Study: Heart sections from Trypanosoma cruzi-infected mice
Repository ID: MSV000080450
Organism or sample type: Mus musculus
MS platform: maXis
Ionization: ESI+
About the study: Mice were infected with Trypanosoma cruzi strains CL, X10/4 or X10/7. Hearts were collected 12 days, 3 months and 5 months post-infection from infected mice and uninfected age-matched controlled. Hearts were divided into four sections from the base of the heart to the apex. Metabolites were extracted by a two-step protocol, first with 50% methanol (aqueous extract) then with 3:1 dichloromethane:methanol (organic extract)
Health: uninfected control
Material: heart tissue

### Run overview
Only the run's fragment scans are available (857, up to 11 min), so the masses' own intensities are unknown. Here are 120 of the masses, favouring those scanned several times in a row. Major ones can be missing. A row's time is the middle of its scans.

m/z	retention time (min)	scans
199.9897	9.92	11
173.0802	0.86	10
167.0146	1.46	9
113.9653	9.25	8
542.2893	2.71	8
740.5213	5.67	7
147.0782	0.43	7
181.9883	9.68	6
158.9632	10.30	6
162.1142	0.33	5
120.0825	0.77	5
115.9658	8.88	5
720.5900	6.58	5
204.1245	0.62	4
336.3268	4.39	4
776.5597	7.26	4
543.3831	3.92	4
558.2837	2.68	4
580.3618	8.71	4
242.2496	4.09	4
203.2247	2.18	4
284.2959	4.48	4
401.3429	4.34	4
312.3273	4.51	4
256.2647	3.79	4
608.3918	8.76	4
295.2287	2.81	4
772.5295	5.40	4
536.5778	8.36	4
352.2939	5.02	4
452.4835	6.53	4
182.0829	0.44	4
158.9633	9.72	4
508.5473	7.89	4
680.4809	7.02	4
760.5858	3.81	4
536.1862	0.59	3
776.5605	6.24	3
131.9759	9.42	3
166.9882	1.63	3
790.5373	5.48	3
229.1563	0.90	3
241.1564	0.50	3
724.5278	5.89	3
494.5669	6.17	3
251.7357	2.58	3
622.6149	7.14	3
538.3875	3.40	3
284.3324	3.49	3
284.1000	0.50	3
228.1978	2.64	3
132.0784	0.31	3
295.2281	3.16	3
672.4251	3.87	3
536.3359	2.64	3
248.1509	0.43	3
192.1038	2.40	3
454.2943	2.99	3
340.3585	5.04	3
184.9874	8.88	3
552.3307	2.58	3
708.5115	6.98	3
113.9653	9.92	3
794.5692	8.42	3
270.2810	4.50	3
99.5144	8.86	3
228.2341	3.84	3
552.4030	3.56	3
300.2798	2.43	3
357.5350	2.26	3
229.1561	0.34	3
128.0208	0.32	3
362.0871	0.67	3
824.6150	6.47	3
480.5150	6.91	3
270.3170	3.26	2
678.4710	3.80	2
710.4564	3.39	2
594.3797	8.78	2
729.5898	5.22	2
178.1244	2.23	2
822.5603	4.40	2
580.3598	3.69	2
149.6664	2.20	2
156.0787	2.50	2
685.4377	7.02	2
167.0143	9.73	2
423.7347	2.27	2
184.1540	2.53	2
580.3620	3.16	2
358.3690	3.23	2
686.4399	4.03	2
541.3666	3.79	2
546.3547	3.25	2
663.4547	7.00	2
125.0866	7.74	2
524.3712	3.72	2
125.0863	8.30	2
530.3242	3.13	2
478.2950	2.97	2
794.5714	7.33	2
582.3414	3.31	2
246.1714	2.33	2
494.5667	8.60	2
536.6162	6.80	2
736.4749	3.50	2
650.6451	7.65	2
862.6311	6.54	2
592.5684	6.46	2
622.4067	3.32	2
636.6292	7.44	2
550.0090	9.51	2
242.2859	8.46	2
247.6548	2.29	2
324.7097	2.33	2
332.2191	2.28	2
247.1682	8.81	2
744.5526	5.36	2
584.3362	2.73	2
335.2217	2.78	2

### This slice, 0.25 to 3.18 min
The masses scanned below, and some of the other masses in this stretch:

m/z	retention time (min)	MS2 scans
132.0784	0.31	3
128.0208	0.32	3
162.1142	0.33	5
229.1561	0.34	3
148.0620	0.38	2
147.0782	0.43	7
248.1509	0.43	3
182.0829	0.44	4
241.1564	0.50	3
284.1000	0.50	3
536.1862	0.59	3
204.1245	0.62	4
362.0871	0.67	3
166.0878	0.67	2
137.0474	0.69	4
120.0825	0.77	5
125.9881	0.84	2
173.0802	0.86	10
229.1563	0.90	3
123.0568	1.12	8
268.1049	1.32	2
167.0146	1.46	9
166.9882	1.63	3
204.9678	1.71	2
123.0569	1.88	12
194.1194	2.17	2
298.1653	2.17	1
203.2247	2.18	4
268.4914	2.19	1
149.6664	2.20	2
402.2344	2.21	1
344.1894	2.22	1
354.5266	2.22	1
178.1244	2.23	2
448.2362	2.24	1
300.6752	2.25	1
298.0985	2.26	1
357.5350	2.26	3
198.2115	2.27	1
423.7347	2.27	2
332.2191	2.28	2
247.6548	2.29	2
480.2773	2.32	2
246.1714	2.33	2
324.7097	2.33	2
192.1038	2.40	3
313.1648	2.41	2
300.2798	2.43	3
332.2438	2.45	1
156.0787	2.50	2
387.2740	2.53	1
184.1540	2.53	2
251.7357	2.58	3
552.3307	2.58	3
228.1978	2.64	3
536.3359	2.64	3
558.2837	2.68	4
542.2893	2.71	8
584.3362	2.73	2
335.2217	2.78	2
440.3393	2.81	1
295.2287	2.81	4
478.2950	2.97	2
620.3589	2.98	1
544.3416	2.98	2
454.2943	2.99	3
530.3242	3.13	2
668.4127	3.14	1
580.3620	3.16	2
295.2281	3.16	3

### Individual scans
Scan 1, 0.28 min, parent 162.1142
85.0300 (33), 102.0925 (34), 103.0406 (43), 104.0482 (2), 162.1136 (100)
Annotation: The ion is C7H16NO3+. Confidence 1.00. Likely class: Organonitrogen compounds.
Fragment ions:
- 85.0300 C4H5O2+
- 102.0925 C5H12NO+ (loss of C2H4O2)
- 103.0406 C4H7O3+ (loss of C3H9N)
- 162.1136 C7H16NO3+ precursor

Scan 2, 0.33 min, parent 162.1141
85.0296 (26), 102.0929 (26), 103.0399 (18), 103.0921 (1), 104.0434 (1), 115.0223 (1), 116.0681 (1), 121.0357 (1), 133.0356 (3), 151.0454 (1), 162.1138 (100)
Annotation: The ion is C7H16NO3+. Confidence 1.00. Likely class: Organonitrogen compounds.
Fragment ions:
- 85.0296 C4H5O2+
- 102.0929 C5H12NO+ (loss of C2H4O2)
- 103.0399 C4H7O3+ (loss of C3H9N)
- 162.1138 C7H16NO3+ precursor

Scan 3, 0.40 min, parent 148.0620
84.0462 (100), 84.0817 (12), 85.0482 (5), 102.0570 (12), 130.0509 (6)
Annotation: C5H9NO4, seen as [M+H]+. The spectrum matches glutamic acid, NC(CCC(=O)O)C(=O)O (MSI level 2). (Carboxylic acids and derivatives).
Fragment ions:
- 84.0462 C4H6NO+ (loss of CH2O2 + H2O)
- 130.0509 C5H8NO3+ (loss of H2O)

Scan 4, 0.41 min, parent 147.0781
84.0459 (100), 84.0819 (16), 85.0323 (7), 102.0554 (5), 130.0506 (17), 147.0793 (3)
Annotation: Formula C5H10N2O3, ion [M+H]+. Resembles Glutamine (N=C(O)CCC(N)C(=O)O) but not peak for peak; possibly an isomer.
Fragment ions:
- 84.0459 C4H6NO+ (loss of CH5NO2)
- 102.0554 C4H8NO2+ (loss of CH3NO)
- 130.0506 C5H8NO3+ (loss of NH3)

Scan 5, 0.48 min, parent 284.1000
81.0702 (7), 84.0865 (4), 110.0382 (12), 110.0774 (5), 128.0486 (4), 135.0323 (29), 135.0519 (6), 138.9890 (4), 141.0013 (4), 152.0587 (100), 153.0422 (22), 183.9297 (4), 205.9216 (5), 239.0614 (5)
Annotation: C10H14N5O5+; most likely C10H13N5O5 as [M+H]+. No structure assigned. Confidence 0.94. Likely class: Purine nucleosides.
Candidates for C10H13N5O5 [M+H]+, with the chance of each:
- Guanosine, Nc1nc2c(ncn2C2OC(CO)C(O)C2O)c(=O)[nH]1, p=41%
- not listed, p=59%
Fragment ions:
- 81.0702 C6H9+

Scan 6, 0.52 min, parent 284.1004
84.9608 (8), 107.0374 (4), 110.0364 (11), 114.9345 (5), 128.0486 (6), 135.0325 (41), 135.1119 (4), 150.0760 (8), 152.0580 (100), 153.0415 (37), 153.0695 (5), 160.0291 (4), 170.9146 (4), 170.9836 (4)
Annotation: C10H14N5O5+; most likely C10H13N5O5 as [M+H]+. No structure assigned. Confidence 0.94. Likely class: Purine nucleosides.
Candidates for C10H13N5O5 [M+H]+, with the chance of each:
- Guanosine, Nc1nc2c(ncn2C2OC(CO)C(O)C2O)c(=O)[nH]1, p=41%
- not listed, p=59%
Fragment ions:
- 153.0415 C5H5N4O2+

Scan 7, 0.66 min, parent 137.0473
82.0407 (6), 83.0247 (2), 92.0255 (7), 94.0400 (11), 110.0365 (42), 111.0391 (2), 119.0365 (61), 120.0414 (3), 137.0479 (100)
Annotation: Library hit: Hypoxanthine; C5H4N4O; [M+H]+; O=c1[nH]cnc2nc[nH]c12. Compound class: Organoheterocyclic compounds > Imidazopyrimidines.
Fragment ions:
- 82.0407 C3H4N3+ (loss of C2HNO)
- 92.0255 C4H2N3+ (loss of CH3NO)
- 94.0400 C4H4N3+ (loss of HNCO)
- 110.0365 C4H4N3O+ (loss of HCN)
- 119.0365 C5H3N4+ (loss of H2O)

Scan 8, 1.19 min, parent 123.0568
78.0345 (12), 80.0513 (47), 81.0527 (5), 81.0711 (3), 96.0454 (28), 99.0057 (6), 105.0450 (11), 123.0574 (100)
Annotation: Putatively Isonicotinamide (C6H6N2O, [M+H]+): NC(=O)c1ccncc1 The spectrum does not separate it from Nicotinamide (NC(=O)c1cccnc1). Class: Organoheterocyclic compounds > Pyridines and derivatives.
Fragment ions:
- 78.0345 C5H4N+ (loss of CH3NO)
- 80.0513 C5H6N+ (loss of HNCO)
- 96.0454 C5H6NO+ (loss of HCN)
- 105.0450 C6H5N2+ (loss of H2O)

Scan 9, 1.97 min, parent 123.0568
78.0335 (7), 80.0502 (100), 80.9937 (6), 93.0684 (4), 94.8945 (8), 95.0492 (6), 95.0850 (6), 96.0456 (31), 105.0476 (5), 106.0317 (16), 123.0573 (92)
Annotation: Mass differences fit HCN to 96.0456, HNCO to 80.0502. Low-mass fragments fit 80.0502 C5H6N+. No formula scored well. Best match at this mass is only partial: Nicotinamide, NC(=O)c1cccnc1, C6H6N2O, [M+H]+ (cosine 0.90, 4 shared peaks).

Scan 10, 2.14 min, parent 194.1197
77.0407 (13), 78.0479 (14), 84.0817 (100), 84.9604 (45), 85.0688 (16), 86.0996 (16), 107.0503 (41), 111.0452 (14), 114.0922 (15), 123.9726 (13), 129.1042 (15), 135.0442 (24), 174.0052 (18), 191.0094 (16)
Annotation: C11H16NO2+; most likely C11H15NO2 as [M+H]+. No structure assigned. This scan alone may not settle the call. Confidence 0.73.
Fragment ions:
- 84.0817 C5H10N+
- 107.0503 C7H7O+ (loss of C4H9NO)
- 111.0452 C6H7O2+ (loss of C5H9N)
- 114.0922 C6H12NO+ (loss of C5H4O)
- 135.0442 C8H7O2+ (loss of C3H9N)

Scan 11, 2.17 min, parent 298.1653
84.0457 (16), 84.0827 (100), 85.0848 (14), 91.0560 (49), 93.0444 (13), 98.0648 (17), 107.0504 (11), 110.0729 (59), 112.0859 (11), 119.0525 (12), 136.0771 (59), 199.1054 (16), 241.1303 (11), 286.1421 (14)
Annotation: Low-mass fragments fit 84.0827 C5H10N+, 84.0457 C4H6NO+. No formula scored well. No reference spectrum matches.

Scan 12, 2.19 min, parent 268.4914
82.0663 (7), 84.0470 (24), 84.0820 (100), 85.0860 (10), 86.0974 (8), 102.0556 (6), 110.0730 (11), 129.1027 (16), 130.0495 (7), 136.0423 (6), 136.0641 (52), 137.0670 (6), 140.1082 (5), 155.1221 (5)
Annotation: No formula scored well. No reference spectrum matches.

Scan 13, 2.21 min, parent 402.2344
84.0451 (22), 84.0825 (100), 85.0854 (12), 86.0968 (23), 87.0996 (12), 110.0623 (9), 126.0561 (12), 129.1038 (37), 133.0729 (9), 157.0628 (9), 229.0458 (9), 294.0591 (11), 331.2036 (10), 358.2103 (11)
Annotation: Low-mass fragments fit 86.0968 C5H12N+, 84.0825 C5H10N+, 84.0451 C4H6NO+. No formula scored well. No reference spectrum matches.

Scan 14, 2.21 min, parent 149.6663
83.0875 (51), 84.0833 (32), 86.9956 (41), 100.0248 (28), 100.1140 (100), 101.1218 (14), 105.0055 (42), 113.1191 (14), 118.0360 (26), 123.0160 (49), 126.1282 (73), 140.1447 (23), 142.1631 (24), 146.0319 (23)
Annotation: No formula scored well. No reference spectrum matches.

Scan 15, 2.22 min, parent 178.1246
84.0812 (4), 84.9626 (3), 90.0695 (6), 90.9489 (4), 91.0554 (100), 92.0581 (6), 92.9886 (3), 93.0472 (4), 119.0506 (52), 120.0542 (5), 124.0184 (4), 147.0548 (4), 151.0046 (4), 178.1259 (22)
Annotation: The ion is C11H16NO+. This scan alone may not settle the call. Confidence 0.97.
Candidates for C11H16NO [M]+, with the chance of each:
- (2-formylphenyl)methyl-trimethylazanium, C[N+](C)(C)Cc1ccccc1C=O, p=34%
- (4-formylphenyl)methyl-trimethylazanium, C[N+](C)(C)Cc1ccc(C=O)cc1, p=22%
- trimethyl-(2-oxo-1-phenylethyl)azanium, C[N+](C)(C)C(C=O)c1ccccc1, p=5%
- trimethyl(phenacyl)azanium, C[N+](C)(C)CC(=O)c1ccccc1, p=4%
- not listed, p=35%
Fragment ions:
- 84.0812 C5H10N+ (loss of C6H6O)
- 91.0554 C7H7+ (loss of C4H9NO)
- 119.0506 C8H7O+ (loss of C3H9N)

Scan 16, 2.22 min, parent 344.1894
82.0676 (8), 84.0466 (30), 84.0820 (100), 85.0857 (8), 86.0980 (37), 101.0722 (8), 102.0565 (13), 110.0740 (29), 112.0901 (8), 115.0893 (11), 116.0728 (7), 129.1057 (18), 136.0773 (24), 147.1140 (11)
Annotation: Low-mass fragments fit 102.0565 C4H8NO2+, 101.0722 C4H9N2O+, 86.0980 C5H12N+, 84.0820 C5H10N+. No formula scored well. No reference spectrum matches.

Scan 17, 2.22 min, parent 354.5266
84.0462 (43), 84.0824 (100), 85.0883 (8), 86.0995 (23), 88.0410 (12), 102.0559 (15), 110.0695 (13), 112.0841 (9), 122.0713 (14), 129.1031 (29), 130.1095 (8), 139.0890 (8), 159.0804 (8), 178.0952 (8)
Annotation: Low-mass fragments fit 102.0559 C4H8NO2+, 88.0410 C3H6NO2+, 84.0824 C5H10N+, 84.0462 C4H6NO+. No formula scored well. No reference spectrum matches.

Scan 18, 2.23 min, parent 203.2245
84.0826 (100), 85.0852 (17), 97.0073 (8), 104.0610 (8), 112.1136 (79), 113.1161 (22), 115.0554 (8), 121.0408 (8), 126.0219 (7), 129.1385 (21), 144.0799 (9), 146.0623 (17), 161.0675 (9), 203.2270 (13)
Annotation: The ion is C10H27N4+. This scan alone may not settle the call. Much of the strong signal is not assigned to this ion.

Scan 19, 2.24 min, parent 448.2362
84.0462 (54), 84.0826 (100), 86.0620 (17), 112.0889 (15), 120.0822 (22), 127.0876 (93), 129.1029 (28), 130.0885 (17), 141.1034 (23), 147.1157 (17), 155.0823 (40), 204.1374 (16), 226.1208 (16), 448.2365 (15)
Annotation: Low-mass fragments fit 86.0620 C4H8NO+, 84.0826 C5H10N+, 84.0462 C4H6NO+. No formula scored well. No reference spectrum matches.

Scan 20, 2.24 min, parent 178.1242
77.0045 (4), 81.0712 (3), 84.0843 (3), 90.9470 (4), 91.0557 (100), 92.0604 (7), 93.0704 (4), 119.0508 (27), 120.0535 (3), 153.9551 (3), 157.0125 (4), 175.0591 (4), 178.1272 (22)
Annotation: The ion is C11H16NO+. Confidence 0.99.
Candidates for C11H16NO [M]+, with the chance of each:
- (2-formylphenyl)methyl-trimethylazanium, C[N+](C)(C)Cc1ccccc1C=O, p=38%
- (4-formylphenyl)methyl-trimethylazanium, C[N+](C)(C)Cc1ccc(C=O)cc1, p=25%
- trimethyl-(2-oxo-1-phenylethyl)azanium, C[N+](C)(C)C(C=O)c1ccccc1, p=5%
- trimethyl(phenacyl)azanium, C[N+](C)(C)CC(=O)c1ccccc1, p=5%
- not listed, p=27%
Fragment ions:
- 91.0557 C7H7+ (loss of C4H9NO)
- 119.0508 C8H7O+ (loss of C3H9N)

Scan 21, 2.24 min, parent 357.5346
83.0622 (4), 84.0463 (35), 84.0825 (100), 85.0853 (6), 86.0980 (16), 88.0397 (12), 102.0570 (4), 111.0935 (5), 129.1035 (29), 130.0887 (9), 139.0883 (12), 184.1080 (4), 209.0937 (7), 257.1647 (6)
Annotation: Low-mass fragments fit 139.0883 C7H11N2O+, 88.0397 C3H6NO2+, 86.0980 C5H12N+, 84.0825 C5H10N+, 84.0463 C4H6NO+. No formula scored well. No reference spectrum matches.

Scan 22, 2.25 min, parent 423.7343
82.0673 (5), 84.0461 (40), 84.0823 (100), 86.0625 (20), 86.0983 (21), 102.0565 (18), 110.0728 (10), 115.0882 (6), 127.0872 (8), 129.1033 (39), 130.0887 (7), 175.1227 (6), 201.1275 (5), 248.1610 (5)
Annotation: Low-mass fragments fit 115.0882 C5H11N2O+, 102.0565 C4H8NO2+, 86.0983 C5H12N+, 84.0823 C5H10N+, 84.0461 C4H6NO+. No formula scored well. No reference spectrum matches.

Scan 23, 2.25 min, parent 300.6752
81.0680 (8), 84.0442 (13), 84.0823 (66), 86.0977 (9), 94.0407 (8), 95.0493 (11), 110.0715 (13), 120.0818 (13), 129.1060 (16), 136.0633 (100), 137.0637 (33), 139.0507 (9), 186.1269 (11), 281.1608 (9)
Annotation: Low-mass fragments fit 86.0977 C5H12N+, 84.0823 C5H10N+. No formula scored well. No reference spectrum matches.

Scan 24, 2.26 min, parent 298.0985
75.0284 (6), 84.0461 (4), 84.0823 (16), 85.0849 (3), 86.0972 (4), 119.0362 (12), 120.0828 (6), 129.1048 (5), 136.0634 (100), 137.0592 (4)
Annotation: Likely 5'-methylthioadenosine, CSCC1OC(n2cnc3c(N)ncnc32)C(O)C1O or a close isomer (C11H15N5O3S, [M+H]+). Confidence 0.73. Likely class: 5'-deoxyribonucleosides.
Candidates for C11H15N5O3S [M+H]+, with the chance of each:
- 5'-methylthioadenosine, CSCC1OC(n2cnc3c(N)ncnc32)C(O)C1O, p=37%
- not listed, p=63%
Fragment ions:
- 84.0461 C4H6NO+
- 84.0823 C5H10N+
- 119.0362 C5H3N4+
- 137.0592 C8H9O2+

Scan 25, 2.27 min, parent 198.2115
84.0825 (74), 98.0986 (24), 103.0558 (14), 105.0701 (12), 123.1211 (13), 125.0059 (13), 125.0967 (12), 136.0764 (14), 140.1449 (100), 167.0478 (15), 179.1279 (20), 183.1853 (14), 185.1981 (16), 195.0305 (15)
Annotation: Low-mass fragments fit 140.1449 C9H18N+. No formula scored well. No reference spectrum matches.

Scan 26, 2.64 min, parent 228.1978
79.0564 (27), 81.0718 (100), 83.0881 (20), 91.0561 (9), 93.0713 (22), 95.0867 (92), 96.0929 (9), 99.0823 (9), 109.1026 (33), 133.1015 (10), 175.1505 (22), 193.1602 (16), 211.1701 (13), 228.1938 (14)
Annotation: The ion is C13H26NO2+. Confidence 0.98.
Fragment ions:
- 81.0718 C6H9+
- 91.0561 C7H7+
- 93.0713 C7H9+
- 95.0867 C7H11+
- 99.0823 C6H11O+
- 109.1026 C8H13+
- 133.1015 C10H13+
- 193.1602 C13H21O+ (loss of H2O + NH3)
- 211.1701 C13H23O2+ (loss of NH3)
- 228.1938 C13H26NO2+ precursor

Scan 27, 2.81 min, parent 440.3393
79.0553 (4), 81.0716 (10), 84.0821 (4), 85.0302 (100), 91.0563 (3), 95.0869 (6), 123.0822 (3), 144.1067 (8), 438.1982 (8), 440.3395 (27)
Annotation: The ion is C25H46NO5+. Confidence 1.00.
Fragment ions:
- 79.0553 C6H7+
- 81.0716 C6H9+
- 85.0302 C4H5O2+
- 95.0869 C7H11+
- 440.3395 C25H46NO5+ precursor

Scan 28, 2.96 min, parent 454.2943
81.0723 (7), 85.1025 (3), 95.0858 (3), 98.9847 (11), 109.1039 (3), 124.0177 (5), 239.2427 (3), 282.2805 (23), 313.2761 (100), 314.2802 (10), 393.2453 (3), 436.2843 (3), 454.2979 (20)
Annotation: [M+H]+ of LPE 16:0, C21H44NO7P (rule-based lipid annotation).
Fragment ions:
- 98.9847 H4O4P+
- 282.2805 C18H36NO+
- 313.2761 C19H37O3+
- 454.2979 C21H45NO7P+ precursor

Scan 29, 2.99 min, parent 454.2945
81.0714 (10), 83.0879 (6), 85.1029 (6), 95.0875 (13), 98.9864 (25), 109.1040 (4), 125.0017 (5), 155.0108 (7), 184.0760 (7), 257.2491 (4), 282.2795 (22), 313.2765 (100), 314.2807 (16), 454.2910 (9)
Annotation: The ion is C21H45NO7P+. Confidence 1.00. Likely class: Glycerophospholipids.
Fragment ions:
- 81.0714 C6H9+
- 85.1029 C6H13+
- 155.0108 C3H8O5P+
- 184.0760 C12H10NO+
- 257.2491 C16H33O2+
- 282.2795 C18H36NO+
- 313.2765 C19H37O3+
- 454.2910 C21H45NO7P+ precursor

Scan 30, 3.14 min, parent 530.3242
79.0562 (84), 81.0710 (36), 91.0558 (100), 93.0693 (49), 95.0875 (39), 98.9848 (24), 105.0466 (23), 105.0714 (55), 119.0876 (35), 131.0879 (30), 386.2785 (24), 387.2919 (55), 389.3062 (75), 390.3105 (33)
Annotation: The ion is C27H49NO7P+. Confidence 0.99. Likely class: Glycerophospholipids.
Fragment ions:
- 81.0710 C6H9+
- 91.0558 C7H7+
- 93.0693 C7H9+
- 98.9848 H4O4P+
- 105.0714 C8H9+
- 386.2785 C21H41NO3P+
- 387.2919 C25H39O3+
- 389.3062 C25H41O3+

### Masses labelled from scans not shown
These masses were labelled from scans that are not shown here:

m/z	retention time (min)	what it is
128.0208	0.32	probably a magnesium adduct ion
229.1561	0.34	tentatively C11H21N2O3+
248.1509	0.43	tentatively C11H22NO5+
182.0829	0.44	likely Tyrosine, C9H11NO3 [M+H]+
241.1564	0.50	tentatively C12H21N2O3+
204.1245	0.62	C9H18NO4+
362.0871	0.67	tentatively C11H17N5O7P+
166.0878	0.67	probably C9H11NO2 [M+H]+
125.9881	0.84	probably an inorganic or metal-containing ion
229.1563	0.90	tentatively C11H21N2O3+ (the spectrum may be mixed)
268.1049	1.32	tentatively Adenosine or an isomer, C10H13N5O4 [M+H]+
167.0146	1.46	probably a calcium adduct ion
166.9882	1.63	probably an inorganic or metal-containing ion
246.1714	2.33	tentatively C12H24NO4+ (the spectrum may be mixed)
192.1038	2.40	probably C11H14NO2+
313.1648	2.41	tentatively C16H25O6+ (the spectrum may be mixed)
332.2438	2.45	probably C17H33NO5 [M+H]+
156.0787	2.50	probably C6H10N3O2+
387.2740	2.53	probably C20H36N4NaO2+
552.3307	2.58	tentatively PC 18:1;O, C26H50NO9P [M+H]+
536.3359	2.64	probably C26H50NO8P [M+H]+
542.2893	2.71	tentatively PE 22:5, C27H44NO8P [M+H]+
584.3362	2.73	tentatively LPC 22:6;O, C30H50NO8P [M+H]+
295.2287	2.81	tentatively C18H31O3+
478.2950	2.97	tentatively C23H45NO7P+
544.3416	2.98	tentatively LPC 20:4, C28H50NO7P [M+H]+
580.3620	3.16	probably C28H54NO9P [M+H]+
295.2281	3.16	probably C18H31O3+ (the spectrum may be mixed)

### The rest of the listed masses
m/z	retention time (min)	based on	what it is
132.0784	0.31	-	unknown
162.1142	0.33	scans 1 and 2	C7H16NO3+
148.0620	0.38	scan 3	putatively glutamic acid, C5H9NO4 [M+H]+
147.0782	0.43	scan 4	tentatively Glutamine or an isomer, C5H10N2O3 [M+H]+
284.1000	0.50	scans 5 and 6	probably C10H13N5O5 [M+H]+
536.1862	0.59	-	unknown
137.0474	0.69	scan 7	putatively Hypoxanthine, C5H4N4O [M+H]+
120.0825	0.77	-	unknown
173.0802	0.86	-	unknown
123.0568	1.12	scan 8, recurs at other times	putatively Isonicotinamide or an isomer, C6H6N2O [M+H]+ (perhaps background, or a peak's tail)
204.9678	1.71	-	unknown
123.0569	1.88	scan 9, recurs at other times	unknown (perhaps background, or a peak's tail)
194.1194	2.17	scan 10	probably C11H15NO2 [M+H]+
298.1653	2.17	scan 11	unknown
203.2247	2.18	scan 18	probably C10H27N4+ (the spectrum may be mixed)
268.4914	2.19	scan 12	unknown
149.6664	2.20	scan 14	unknown
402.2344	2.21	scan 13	unknown
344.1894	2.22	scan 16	unknown
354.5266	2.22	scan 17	unknown
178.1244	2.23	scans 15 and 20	probably C11H16NO+
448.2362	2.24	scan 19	unknown
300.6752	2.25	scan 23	unknown
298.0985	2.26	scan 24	likely 5'-methylthioadenosine or an isomer, C11H15N5O3S [M+H]+
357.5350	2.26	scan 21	unknown
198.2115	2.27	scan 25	unknown
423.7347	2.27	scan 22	unknown
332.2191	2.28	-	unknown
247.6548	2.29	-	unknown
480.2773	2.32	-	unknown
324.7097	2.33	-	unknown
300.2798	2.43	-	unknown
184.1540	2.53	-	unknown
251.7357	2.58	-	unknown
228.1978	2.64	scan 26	C13H26NO2+
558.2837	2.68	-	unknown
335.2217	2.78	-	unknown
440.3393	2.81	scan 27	C25H46NO5+
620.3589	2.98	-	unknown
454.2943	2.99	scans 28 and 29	LPE 16:0, C21H44NO7P [M+H]+
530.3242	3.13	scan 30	C27H49NO7P+
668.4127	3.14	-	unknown